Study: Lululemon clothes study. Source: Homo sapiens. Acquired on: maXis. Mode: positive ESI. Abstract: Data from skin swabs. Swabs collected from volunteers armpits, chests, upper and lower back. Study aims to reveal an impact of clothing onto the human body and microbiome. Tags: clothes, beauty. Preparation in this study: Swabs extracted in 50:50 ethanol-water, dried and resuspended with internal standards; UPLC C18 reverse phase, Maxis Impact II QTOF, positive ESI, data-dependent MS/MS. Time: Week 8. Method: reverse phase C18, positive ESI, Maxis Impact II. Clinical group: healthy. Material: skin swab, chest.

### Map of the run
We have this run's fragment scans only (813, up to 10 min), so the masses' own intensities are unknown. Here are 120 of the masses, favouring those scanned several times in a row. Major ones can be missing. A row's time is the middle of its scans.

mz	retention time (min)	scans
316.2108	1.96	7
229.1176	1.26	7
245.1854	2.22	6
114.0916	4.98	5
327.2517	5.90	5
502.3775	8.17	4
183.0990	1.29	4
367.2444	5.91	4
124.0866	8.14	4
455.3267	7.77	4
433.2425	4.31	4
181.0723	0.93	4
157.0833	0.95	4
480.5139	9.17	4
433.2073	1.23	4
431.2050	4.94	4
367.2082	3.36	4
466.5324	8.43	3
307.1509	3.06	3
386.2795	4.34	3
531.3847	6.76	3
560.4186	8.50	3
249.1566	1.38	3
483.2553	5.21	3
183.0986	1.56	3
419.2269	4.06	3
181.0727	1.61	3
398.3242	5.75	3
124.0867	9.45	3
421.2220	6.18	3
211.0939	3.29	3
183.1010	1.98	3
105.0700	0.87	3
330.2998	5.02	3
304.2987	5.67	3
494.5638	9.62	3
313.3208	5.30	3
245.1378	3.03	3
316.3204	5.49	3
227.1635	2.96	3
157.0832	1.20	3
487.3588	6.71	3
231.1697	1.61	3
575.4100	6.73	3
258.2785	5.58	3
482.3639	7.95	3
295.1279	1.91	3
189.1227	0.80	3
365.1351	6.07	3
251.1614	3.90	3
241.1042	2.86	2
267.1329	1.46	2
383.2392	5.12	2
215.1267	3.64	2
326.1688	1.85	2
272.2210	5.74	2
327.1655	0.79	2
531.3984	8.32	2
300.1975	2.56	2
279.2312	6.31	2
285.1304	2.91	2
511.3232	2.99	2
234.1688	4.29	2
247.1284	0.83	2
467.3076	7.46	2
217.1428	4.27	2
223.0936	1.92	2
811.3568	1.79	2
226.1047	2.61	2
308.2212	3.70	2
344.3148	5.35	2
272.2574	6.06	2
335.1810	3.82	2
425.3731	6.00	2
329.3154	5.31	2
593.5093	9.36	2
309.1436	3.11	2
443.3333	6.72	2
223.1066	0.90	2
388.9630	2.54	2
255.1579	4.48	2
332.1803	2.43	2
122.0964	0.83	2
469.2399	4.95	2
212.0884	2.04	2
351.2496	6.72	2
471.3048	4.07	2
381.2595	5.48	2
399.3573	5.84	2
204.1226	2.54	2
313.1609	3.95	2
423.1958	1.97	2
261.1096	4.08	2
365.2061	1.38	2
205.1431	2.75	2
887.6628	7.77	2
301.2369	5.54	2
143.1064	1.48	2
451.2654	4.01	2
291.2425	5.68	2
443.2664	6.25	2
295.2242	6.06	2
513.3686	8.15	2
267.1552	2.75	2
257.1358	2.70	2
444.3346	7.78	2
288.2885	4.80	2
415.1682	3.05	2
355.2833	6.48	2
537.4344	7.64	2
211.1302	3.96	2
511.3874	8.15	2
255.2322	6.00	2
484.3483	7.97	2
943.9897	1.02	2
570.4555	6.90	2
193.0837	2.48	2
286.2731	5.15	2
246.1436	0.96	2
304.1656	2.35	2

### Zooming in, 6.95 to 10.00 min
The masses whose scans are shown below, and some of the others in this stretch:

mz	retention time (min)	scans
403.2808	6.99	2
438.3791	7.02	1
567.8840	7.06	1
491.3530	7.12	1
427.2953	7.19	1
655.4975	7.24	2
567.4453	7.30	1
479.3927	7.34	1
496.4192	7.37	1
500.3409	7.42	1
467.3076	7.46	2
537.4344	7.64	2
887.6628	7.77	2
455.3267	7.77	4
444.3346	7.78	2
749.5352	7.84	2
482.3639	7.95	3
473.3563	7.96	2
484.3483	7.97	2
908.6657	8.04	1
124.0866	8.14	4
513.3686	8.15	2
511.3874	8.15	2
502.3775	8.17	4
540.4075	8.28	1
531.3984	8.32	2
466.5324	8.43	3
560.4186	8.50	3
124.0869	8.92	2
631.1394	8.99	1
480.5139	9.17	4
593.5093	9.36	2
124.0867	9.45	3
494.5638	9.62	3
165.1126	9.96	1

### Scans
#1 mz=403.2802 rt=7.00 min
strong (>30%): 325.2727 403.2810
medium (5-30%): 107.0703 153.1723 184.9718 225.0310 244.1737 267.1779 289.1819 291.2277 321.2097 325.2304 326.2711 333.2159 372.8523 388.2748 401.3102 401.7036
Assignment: Best ion formula, uncertain: C23H40NaO4+. This ion alone may not settle the call.

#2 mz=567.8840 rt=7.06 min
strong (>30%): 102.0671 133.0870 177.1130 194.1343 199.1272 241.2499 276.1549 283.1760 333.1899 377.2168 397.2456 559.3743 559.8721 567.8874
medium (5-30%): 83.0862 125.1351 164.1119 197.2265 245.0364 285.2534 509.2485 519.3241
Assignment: Small ions: 83.0862 C6H11+.

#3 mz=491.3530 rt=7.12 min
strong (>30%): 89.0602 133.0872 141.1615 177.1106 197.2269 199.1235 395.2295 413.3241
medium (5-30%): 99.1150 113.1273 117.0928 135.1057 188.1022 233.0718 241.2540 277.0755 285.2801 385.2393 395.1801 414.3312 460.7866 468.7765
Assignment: Small ions: 117.0928 C6H13O2+, 99.1150 C7H15+, 89.0602 C4H9O2+.

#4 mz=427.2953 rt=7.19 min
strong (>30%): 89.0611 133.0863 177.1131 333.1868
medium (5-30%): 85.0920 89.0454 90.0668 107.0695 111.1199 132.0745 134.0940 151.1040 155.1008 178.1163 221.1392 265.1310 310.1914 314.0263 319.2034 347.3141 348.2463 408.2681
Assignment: Small ions: 107.0695 C4H11O3+, 89.0611 C4H9O2+.

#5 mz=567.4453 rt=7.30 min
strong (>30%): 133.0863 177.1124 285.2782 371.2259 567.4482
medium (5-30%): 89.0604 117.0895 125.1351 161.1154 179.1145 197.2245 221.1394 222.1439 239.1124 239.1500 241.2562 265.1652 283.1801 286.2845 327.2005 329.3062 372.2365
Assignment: Likely formula C30H62O9 ([M+H]+, ion C30H63O9+). Estimated probability 0.92. Class: Organooxygen compounds.
Possible structures for C30H62O9 [M+H]+ (probability):
  CCCCCCCCCCCCCCOCCOCCOCCOCCOCCOCCOCCOCCO, p=49%
  other, p=51%

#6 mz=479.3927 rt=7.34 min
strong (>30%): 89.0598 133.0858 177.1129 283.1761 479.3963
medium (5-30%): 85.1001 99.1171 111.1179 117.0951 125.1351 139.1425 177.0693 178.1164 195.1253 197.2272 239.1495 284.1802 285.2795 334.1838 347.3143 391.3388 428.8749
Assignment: Assigned ions: 347.3143 C20H43O4+, 283.1761 C12H27O7+, 197.2272 C14H29+, 111.1179 C8H15+, 99.1171 C7H15+, 85.1001 C6H13+. Likely formula C26H54O7 ([M+H]+, ion C26H55O7+). Estimated probability 0.94. Class: Organooxygen compounds.
Possible structures for C26H54O7 [M+H]+ (probability):
  3,6,9,12,15,18-Hexaoxadotriacontan-1-ol, CCCCCCCCCCCCCCOCCOCCOCCOCCOCCOCCO, p=47%
  other, p=53%

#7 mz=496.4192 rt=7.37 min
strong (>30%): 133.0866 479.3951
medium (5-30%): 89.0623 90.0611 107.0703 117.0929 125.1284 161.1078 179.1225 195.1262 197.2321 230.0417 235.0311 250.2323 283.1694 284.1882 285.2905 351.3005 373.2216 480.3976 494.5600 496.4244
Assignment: Elutes with scan 6, and together they fit one molecule, C26H54O7, as [M+H]+ there and [M+NH4]+ here. Mass differences fit NH3 to 479.3951. Assigned ions: 479.3951 C26H55O7+, 117.0929 C6H13O2+, 107.0703 C4H11O3+. [M+NH4]+ of C26H54O7; a weak lead is 3,6,9,12,15,18-Hexaoxadotriacontan-1-ol, CCCCCCCCCCCCCCOCCOCCOCCOCCOCCOCCO or something close to it.

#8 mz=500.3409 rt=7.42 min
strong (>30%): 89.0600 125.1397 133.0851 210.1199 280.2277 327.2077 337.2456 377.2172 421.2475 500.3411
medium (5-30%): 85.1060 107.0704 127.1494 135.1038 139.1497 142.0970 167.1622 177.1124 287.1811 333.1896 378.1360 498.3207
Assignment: Small ions: 139.1497 C10H19+, 127.1494 C9H19+, 89.0600 C4H9O2+.

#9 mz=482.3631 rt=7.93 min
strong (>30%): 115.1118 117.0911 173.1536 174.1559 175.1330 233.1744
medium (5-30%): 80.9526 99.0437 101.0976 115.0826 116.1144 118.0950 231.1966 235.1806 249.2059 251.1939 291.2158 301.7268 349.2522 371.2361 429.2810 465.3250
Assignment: Unassigned.

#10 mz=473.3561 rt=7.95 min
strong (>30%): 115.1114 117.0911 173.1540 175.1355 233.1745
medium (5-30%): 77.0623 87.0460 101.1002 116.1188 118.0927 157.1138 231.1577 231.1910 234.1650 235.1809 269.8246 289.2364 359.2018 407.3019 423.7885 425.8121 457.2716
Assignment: Small ions: 116.1188 C5H14N3+, 87.0460 C4H7O2+.

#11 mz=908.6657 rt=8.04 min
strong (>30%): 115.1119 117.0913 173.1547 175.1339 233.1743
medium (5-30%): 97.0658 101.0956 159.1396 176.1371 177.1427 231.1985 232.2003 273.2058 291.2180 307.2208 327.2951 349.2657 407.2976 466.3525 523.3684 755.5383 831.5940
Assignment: Small ions: 159.1396 C9H19O2+.

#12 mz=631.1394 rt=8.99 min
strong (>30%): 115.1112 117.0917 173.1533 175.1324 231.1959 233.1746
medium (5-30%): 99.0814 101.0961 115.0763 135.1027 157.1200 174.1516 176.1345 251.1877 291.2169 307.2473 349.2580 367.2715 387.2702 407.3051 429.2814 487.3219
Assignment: Not annotated.

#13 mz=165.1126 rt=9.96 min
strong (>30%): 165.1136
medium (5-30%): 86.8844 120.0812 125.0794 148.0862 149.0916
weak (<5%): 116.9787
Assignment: Mass differences fit NH3 to 148.0862. Best ion formula, uncertain: C8H13N4+. A better scan would help confirm this.

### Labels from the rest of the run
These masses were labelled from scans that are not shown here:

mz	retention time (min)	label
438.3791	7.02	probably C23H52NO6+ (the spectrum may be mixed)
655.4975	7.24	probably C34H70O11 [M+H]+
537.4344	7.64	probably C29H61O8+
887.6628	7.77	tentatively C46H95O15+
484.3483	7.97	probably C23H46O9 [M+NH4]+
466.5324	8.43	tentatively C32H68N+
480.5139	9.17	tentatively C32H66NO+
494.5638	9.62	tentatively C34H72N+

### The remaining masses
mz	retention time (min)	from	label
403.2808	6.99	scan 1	tentatively C23H40NaO4+
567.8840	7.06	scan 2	unknown
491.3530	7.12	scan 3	unknown
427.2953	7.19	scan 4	unknown
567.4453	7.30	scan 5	probably C30H62O9 [M+H]+
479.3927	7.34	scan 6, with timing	probably [M+H]+ of the molecule that gives 496.4192 (tentatively 3,6,9,12,15,18-Hexaoxadotriacontan-1-ol or an isomer), usually a lab contaminant
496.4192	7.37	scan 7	tentatively 3,6,9,12,15,18-Hexaoxadotriacontan-1-ol or an isomer, C26H54O7 [M+NH4]+, usually a lab contaminant
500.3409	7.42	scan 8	unknown
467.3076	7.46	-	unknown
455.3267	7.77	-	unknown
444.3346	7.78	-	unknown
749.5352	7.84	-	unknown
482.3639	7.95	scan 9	unknown
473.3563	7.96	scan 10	unknown
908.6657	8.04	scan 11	unknown
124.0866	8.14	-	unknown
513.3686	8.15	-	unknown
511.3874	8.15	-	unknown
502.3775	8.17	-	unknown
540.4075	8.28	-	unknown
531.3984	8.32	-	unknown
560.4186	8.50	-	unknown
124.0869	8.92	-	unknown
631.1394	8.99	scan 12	unknown
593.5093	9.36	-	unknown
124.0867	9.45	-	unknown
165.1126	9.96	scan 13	tentatively C8H13N4+

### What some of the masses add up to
- At 7.37 min, 2 masses probably come from one molecule, tentatively 3,6,9,12,15,18-Hexaoxadotriacontan-1-ol or an isomer (C26H54O7), usually a lab contaminant: 496.4192 [M+NH4]+ and 479.3927 [M+H]+.